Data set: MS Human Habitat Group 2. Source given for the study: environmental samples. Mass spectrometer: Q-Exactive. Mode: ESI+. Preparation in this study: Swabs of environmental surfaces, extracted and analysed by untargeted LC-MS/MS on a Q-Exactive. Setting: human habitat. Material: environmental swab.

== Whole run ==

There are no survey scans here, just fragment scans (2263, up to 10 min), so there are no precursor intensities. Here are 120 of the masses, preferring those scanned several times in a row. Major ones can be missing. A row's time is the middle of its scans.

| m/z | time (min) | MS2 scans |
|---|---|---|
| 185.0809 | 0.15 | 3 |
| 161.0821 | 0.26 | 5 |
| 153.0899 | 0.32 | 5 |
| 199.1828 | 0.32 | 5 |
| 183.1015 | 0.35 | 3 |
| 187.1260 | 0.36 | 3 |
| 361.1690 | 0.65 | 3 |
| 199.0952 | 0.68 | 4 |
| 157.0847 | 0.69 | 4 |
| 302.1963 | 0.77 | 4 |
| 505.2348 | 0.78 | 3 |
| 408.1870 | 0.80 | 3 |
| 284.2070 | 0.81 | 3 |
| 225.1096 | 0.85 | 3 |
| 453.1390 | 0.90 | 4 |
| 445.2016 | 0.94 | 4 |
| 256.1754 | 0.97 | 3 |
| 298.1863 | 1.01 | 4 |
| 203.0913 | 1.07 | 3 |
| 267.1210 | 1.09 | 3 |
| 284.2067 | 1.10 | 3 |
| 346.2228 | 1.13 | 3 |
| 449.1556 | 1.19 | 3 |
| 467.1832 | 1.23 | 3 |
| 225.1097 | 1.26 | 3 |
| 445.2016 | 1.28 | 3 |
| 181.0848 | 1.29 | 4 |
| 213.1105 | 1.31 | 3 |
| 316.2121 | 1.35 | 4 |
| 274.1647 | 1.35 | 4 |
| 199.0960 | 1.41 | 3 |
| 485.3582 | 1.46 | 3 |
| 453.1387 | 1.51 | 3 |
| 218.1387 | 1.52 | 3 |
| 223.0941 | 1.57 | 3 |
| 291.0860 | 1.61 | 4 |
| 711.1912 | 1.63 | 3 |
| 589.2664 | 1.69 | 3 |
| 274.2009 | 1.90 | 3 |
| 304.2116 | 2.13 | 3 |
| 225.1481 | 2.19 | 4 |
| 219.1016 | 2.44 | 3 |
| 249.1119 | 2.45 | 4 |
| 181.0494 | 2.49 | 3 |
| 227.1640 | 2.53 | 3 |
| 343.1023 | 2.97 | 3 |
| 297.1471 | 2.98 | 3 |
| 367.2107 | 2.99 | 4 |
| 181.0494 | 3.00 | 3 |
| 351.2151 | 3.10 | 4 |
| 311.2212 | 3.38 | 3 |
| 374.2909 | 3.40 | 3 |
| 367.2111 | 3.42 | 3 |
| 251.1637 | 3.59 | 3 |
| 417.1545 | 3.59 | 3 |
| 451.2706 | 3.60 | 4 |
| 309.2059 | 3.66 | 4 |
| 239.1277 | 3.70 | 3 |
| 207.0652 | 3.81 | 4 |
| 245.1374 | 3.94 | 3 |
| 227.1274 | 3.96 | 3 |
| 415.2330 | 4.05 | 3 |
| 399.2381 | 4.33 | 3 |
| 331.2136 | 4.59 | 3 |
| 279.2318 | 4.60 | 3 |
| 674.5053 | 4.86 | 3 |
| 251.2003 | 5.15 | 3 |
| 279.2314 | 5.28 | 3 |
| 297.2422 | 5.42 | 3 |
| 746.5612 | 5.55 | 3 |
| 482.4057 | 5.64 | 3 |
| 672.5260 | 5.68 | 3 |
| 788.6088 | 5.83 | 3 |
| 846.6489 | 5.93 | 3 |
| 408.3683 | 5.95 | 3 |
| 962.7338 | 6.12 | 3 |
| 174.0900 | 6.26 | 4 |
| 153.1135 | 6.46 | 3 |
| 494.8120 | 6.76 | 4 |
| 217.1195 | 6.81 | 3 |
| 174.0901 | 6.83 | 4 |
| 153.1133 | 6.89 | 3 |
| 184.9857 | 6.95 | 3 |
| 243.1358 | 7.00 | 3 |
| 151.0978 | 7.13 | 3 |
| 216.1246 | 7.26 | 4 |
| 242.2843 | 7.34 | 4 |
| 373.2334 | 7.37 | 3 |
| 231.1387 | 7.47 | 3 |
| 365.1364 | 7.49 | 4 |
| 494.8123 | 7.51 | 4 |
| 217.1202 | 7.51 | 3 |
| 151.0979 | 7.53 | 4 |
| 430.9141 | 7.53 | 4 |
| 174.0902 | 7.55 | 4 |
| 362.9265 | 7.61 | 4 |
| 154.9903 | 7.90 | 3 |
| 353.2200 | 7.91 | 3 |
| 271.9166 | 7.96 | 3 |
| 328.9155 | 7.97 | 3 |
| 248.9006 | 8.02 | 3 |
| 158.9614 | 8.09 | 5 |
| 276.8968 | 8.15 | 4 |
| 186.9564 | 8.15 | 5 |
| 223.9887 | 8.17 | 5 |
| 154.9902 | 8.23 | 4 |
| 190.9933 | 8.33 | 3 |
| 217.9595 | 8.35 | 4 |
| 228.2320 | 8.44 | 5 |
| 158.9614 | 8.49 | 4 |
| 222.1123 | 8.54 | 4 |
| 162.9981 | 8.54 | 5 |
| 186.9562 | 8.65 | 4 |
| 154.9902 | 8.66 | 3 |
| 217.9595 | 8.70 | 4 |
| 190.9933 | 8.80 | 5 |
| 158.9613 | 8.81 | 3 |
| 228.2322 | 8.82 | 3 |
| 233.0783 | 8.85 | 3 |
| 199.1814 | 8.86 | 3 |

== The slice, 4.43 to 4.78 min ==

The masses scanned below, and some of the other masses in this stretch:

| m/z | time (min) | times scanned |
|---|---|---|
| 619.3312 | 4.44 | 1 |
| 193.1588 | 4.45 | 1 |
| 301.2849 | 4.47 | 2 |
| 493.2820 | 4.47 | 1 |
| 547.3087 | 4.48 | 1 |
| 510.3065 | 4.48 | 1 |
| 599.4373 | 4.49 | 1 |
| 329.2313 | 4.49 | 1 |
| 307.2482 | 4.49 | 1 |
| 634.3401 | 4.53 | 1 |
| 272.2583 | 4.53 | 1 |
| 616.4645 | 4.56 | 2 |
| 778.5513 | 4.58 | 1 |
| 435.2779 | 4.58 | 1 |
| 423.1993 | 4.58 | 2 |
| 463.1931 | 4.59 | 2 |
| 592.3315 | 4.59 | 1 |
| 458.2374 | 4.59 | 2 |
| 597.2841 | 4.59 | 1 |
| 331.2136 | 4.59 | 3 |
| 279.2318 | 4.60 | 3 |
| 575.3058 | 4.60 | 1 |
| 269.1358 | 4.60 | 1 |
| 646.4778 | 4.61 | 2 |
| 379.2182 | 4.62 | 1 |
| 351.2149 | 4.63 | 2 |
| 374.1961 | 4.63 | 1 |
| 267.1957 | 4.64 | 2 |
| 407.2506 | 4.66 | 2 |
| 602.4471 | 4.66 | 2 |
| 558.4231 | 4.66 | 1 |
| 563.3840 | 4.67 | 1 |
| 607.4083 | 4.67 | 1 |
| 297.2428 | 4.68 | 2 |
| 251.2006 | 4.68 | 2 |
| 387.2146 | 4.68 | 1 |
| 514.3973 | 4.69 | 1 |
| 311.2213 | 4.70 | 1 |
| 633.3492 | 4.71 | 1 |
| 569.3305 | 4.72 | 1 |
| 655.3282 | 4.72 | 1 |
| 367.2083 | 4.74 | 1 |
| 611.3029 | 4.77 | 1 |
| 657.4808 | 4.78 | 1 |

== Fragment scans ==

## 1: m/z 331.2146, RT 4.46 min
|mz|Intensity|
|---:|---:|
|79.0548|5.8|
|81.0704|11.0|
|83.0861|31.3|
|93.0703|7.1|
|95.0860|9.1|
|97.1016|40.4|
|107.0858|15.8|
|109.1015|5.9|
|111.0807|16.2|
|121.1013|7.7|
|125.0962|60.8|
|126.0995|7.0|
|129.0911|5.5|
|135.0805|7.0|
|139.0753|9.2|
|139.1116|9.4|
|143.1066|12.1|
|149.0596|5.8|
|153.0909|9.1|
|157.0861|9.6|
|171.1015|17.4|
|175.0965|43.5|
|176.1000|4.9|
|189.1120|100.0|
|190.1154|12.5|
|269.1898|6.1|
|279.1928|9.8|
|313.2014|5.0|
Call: Low-mass fragments fit 125.0962 C8H13O+, 111.0807 C7H11O+, 107.0858 C8H11+, 97.1016 C7H13+, 83.0861 C6H11+.

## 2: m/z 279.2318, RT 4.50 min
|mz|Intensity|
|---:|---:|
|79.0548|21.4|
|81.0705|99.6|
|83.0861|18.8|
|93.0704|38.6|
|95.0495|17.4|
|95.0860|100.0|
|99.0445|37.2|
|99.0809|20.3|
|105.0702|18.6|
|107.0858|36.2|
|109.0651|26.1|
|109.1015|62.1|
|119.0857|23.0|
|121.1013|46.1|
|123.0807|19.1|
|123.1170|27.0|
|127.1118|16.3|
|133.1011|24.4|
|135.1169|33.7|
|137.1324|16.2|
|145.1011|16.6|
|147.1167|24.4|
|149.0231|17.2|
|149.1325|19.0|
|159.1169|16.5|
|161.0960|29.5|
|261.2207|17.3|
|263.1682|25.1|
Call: Neutral losses: H2O to 261.2207. Low-mass fragments fit 121.1013 C9H13+, 109.1015 C8H13+, 95.0860 C7H11+, 93.0704 C7H9+, 81.0705 C6H9+.

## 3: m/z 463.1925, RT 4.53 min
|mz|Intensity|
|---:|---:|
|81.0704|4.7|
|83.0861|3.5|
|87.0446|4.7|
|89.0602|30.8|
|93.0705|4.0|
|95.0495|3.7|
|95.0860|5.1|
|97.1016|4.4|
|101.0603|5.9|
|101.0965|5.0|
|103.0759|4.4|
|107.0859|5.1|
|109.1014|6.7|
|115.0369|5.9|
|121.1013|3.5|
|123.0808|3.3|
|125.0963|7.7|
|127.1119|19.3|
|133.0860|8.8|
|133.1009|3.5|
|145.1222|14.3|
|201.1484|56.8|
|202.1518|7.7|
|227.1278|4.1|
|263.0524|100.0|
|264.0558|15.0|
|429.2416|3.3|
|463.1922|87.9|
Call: Formula candidates: C22H32NaO9+, score 0.12. Low-mass fragments fit 145.1222 C8H17O2+, 133.0860 C6H13O3+, 127.1119 C8H15O+, 125.0963 C8H13O+, 89.0602 C4H9O2+. Commonly read as 89.0602 (polyethylene glycol unit), though other structures fit.

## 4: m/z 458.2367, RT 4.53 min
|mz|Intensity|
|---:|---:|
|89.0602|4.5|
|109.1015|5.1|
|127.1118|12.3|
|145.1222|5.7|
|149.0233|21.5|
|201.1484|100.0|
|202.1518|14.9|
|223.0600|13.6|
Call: Low-mass fragments fit 149.0233 C8H5O3+, 145.1222 C8H17O2+, 127.1118 C8H15O+, 109.1015 C8H13+. Commonly read as 149.0233 (phthalate), though other structures fit.

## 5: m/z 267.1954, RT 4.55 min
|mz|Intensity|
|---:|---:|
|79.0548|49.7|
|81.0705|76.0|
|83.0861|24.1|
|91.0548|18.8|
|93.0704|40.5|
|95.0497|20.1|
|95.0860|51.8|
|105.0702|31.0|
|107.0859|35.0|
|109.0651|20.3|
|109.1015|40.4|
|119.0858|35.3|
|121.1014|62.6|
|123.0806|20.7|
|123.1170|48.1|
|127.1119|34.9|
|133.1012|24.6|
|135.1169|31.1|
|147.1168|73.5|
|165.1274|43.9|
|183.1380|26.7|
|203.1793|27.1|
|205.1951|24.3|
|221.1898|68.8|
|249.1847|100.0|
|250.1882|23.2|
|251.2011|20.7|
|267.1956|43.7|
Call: Peaks explained: 249.1847 C16H25O2+, 221.1898 C15H25O+, 147.1168 C11H15+, 121.1014 C9H13+, 95.0860 C7H11+, 81.0705 C6H9+. The ion is C16H27O3+. Confidence 1.00.

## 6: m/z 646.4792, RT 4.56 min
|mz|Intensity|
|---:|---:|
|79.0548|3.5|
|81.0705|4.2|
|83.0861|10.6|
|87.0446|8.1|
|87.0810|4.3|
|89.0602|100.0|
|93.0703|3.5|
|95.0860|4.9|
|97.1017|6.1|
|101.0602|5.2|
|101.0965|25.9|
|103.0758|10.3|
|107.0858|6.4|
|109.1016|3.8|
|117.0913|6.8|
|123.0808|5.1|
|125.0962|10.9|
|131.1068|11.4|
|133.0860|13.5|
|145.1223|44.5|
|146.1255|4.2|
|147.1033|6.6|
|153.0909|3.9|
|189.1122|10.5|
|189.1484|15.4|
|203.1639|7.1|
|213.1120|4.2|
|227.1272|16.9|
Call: Formula candidates: C35H69NO7P+, score 0.38. Low-mass fragments fit 145.1223 C8H17O2+, 133.0860 C6H13O3+, 131.1068 C7H15O2+, 101.0965 C6H13O+, 89.0602 C4H9O2+. Commonly read as 89.0602 (polyethylene glycol unit), though other structures fit.

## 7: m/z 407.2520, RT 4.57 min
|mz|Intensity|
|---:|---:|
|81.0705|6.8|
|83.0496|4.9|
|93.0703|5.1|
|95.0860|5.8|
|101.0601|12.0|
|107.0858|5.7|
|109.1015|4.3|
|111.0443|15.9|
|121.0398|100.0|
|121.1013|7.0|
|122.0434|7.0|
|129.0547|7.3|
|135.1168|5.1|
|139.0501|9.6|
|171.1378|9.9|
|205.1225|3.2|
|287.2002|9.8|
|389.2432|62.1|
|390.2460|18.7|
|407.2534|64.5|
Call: Neutral losses: H2O to 389.2432. Low-mass fragments fit 171.1378 C10H19O2+, 139.0501 C6H7N2O2+, 129.0547 C6H9O3+, 111.0443 C6H7O2+, 101.0601 C5H9O2+.

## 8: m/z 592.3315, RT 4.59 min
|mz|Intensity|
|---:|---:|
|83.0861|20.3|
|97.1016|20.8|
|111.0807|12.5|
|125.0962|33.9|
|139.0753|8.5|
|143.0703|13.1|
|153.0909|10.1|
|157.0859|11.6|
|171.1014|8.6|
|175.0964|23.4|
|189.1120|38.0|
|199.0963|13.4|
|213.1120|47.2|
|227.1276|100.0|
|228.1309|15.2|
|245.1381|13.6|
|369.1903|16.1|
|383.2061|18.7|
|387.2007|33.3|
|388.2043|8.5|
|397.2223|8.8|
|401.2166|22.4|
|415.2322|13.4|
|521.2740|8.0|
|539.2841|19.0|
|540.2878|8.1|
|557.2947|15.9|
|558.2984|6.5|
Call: Assigned product ions: 227.1276 C12H19O4+, 213.1120 C11H17O4+, 189.1120 C9H17O4+. Ion formula probably C28H50NO12+.

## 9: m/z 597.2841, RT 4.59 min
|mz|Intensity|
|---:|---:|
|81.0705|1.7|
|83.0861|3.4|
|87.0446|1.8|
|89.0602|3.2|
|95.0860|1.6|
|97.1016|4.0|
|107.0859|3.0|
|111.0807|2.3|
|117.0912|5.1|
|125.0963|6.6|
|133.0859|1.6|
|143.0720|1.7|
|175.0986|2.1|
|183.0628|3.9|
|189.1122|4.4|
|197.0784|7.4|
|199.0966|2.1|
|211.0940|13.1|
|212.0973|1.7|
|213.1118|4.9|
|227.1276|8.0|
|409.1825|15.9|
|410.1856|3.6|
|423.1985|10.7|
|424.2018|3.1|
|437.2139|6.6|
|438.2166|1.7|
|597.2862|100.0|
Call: Low-mass fragments fit 125.0963 C8H13O+, 117.0912 C6H13O2+, 97.1016 C7H13+, 89.0602 C4H9O2+, 83.0861 C6H11+. Commonly read as 89.0602 (polyethylene glycol unit), though other structures fit.

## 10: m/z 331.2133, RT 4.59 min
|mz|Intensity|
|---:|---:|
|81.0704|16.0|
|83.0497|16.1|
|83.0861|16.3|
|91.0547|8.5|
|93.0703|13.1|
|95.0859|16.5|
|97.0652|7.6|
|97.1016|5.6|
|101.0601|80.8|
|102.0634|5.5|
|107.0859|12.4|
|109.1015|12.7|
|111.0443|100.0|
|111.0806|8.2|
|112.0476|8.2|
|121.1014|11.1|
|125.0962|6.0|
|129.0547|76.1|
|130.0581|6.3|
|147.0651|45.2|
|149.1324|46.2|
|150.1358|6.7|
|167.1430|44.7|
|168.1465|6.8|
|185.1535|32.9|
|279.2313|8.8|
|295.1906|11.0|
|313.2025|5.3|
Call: Low-mass fragments fit 167.1430 C11H19O+, 149.1324 C11H17+, 129.0547 C6H9O3+, 111.0443 C6H7O2+, 101.0601 C5H9O2+.

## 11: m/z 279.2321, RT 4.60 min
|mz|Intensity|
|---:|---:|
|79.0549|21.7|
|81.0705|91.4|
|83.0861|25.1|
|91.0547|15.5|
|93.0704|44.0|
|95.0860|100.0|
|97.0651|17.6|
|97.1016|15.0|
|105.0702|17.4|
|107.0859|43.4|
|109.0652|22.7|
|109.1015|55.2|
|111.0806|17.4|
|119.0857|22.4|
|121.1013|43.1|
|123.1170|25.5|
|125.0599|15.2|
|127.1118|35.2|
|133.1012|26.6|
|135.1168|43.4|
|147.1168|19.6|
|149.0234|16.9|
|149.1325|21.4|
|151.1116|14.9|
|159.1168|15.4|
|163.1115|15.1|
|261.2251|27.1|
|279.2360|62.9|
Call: Assigned product ions: 109.1015 C8H13+, 95.0860 C7H11+, 81.0705 C6H9+. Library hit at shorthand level: FA 18:3 | C18H30O2 | [M+H]+. The chain is known only by its carbons and double bonds.

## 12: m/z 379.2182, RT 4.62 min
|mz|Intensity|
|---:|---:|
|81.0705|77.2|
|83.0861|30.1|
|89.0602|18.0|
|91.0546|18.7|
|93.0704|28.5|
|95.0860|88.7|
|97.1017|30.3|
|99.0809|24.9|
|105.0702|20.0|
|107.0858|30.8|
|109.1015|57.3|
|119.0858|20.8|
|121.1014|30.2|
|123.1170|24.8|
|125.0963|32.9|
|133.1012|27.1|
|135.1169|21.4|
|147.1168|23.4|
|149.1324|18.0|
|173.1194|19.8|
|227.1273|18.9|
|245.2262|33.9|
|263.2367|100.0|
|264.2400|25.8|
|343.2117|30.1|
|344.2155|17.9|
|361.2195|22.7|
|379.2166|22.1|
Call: Low-mass fragments fit 125.0963 C8H13O+, 109.1015 C8H13+, 107.0858 C8H11+, 95.0860 C7H11+, 81.0705 C6H9+.

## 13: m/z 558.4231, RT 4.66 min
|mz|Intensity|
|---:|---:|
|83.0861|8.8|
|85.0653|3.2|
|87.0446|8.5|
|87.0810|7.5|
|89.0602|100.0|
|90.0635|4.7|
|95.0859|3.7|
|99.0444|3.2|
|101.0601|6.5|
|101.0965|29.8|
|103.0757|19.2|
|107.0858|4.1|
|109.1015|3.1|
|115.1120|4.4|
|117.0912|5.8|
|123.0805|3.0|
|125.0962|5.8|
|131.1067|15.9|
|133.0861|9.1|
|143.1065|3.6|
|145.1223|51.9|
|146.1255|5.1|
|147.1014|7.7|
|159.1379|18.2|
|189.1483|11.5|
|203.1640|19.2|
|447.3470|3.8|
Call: Assigned product ions: 203.1640 C11H23O3+, 159.1379 C9H19O2+, 145.1223 C8H17O2+, 103.0757 C5H11O2+, 101.0965 C6H13O+, 89.0602 C4H9O2+. Ion C27H60NO10+, likely [M+NH4]+ of C27H56O10; structure open. Confidence 0.92. Class: Organooxygen compounds.
Chance of each structure for C27H56O10 [M+NH4]+: CCCCCOCCOCCOCCOCCOCCOCCOCCOCCOCCOCCCC (10%); CCCCOCCCOCCOCCOCCOCCOCCOCCOCCOCCOCCCC (in silico) (3%); not listed (87%)

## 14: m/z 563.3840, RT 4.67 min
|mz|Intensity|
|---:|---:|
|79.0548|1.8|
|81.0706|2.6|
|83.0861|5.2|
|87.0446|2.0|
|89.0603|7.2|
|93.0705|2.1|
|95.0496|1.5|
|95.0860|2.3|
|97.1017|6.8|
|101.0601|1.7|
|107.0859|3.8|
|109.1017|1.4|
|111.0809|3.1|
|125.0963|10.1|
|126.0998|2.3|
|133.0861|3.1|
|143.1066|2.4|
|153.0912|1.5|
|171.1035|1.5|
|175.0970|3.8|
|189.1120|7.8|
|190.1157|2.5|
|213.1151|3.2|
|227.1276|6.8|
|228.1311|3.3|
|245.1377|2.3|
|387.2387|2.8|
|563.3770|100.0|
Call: Low-mass fragments fit 125.0963 C8H13O+, 107.0859 C8H11+, 97.1017 C7H13+, 89.0603 C4H9O2+, 83.0861 C6H11+. Commonly read as 89.0603 (polyethylene glycol unit), though other structures fit.

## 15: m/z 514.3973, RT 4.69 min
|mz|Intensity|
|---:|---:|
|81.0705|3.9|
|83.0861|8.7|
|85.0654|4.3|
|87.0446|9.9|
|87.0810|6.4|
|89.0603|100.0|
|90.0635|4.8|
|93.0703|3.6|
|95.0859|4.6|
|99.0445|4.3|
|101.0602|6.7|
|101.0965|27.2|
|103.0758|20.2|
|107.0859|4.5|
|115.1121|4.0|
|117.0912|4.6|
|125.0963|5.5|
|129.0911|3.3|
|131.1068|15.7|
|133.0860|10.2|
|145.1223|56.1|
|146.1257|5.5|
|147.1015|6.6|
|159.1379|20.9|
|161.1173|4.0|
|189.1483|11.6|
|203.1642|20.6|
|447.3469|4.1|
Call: Fragment formulas: 145.1223 C8H17O2+, 101.0965 C6H13O+, 89.0603 C4H9O2+. Ion C25H56NO9+, likely [M+NH4]+ of C25H52O9; structure open. Confidence 0.91.

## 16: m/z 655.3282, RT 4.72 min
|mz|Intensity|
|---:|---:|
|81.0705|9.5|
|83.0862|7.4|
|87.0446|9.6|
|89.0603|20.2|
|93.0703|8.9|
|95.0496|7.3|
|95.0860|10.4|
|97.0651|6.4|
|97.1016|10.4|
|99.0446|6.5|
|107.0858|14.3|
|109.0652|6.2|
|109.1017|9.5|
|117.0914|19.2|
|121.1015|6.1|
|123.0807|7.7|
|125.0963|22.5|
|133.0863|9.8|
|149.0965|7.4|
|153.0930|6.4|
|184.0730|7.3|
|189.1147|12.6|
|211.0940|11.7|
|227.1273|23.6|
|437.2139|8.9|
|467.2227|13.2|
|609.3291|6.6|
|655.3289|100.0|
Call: Low-mass fragments fit 125.0963 C8H13O+, 117.0914 C6H13O2+, 107.0858 C8H11+, 95.0860 C7H11+, 89.0603 C4H9O2+. Commonly read as 89.0603 (polyethylene glycol unit), though other structures fit.

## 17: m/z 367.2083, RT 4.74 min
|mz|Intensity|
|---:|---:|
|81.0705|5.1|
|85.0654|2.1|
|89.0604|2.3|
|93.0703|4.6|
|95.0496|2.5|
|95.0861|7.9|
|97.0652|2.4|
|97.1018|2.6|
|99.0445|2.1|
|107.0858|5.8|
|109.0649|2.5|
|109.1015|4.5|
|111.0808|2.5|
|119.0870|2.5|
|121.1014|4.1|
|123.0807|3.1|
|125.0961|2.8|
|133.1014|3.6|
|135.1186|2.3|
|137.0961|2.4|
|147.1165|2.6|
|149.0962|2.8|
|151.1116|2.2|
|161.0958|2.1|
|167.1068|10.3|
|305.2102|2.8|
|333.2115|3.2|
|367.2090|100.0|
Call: Ion C18H32NaO6+, likely [M+Na]+ of C18H32O6; structure open. This ion alone may not settle the call. Confidence 0.79.

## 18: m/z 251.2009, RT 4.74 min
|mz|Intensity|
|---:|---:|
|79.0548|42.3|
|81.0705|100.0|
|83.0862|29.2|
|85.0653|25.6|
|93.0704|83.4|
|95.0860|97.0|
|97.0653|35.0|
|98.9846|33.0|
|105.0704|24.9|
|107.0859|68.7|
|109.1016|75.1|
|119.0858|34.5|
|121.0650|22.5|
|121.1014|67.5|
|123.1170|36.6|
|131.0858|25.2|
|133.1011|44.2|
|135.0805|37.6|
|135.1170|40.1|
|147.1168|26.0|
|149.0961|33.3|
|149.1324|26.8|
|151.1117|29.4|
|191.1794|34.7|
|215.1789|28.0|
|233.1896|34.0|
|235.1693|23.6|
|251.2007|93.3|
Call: Assigned ions: 121.1014 C9H13+, 109.1016 C8H13+, 107.0859 C8H11+, 95.0860 C7H11+, 93.0704 C7H9+, 81.0705 C6H9+. The ion is C16H27O2+. Confidence 1.00.

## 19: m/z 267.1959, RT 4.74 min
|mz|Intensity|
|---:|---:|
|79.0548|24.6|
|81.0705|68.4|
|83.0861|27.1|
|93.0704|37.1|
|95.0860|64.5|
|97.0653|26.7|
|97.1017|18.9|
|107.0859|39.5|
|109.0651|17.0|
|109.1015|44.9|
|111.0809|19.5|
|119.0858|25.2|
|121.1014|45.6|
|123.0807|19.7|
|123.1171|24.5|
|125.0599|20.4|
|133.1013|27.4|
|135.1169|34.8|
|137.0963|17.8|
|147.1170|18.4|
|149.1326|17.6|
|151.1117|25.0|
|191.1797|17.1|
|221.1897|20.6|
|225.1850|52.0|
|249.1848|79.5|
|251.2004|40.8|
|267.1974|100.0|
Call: Fragment formulas: 249.1848 C16H25O2+, 225.1850 C14H25O2+, 121.1014 C9H13+, 109.1015 C8H13+, 95.0860 C7H11+, 81.0705 C6H9+. Ion C16H27O3+, likely [M+H]+ of C16H26O3; structure open. Confidence 0.78.
Chance of each structure for C16H26O3 [M+H]+: 9-(5-propylfuran-2-yl)nonanoic acid, CCCc1ccc(CCCCCCCCC(=O)O)o1 (23%); 5-Butyl-2-furanoctanoic acid, CCCCc1ccc(CCCCCCCC(=O)O)o1 (13%); not listed (64%)

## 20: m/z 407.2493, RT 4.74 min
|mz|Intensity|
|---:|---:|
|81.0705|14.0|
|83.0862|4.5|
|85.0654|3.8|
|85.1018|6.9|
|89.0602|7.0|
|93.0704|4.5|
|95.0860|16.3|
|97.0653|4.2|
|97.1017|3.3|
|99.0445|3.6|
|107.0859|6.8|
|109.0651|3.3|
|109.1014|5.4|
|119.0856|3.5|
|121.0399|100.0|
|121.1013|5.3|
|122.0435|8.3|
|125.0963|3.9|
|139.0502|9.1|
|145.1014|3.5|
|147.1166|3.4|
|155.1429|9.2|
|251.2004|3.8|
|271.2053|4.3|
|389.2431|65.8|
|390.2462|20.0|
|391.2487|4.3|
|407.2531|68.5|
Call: Low-mass fragments fit 155.1429 C10H19O+, 139.0502 C6H7N2O2+, 95.0860 C7H11+, 89.0602 C4H9O2+, 81.0705 C6H9+.

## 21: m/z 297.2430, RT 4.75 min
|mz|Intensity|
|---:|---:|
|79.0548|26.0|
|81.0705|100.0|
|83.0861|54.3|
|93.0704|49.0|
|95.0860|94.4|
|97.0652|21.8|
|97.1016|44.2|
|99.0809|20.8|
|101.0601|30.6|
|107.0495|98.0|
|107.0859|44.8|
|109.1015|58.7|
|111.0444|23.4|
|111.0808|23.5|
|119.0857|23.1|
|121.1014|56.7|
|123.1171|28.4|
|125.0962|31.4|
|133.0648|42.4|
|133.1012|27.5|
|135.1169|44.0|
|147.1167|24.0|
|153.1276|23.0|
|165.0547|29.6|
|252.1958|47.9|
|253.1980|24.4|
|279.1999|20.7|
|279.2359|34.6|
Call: Peaks explained: 107.0495 C7H7O+, 81.0705 C6H9+. The ion is C18H33O3+. Confidence 1.00.

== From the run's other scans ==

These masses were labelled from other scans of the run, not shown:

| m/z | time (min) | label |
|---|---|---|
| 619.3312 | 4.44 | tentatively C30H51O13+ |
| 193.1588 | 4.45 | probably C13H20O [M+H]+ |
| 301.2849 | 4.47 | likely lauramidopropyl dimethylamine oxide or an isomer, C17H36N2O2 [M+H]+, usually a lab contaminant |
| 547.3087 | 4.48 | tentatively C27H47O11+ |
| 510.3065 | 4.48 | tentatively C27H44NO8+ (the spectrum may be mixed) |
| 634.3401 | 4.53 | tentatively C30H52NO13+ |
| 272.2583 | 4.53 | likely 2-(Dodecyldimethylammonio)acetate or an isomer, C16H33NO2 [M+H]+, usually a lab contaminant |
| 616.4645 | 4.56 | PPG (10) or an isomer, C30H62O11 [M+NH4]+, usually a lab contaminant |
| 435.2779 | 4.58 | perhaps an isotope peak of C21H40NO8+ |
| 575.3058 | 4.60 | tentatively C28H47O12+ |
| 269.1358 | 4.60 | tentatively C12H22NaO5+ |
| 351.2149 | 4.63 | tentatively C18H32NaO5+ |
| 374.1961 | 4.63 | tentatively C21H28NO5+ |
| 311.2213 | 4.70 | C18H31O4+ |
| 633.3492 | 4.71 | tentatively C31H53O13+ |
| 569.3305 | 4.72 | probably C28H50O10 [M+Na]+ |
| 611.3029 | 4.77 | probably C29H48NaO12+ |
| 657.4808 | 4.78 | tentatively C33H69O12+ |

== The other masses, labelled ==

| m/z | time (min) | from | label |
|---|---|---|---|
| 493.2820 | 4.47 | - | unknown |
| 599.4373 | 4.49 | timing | probably [M+H]+ of the molecule that gives 616.4645 (PPG (10) or an isomer), usually a lab contaminant |
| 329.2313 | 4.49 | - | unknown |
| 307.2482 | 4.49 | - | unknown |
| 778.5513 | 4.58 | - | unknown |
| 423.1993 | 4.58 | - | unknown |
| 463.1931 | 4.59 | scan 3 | unknown |
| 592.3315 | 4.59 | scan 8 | tentatively C28H50NO12+ |
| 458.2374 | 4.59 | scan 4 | unknown |
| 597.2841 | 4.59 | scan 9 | unknown |
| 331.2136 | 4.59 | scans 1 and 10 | unknown |
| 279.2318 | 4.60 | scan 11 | putatively FA 18:3, C18H30O2 [M+H]+ |
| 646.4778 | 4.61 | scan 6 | unknown |
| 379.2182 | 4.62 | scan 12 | unknown |
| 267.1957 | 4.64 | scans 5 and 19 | probably C16H26O3 [M+H]+ |
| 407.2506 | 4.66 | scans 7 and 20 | unknown |
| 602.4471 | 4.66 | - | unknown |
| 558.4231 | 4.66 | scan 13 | probably C27H56O10 [M+NH4]+ |
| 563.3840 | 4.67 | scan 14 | unknown |
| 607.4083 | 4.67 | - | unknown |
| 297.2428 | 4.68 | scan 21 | C18H33O3+ |
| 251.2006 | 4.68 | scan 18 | C16H27O2+ |
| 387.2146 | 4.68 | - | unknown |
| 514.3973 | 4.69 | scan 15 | probably C25H52O9 [M+NH4]+ |
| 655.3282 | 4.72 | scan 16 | unknown |
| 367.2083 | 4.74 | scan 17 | probably C18H32O6 [M+Na]+ |

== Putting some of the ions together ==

- At 4.56 min, 2 masses probably come from one molecule, PPG (10) or an isomer (C30H62O11), usually a lab contaminant: 616.4645 [M+NH4]+ and 599.4373 [M+H]+.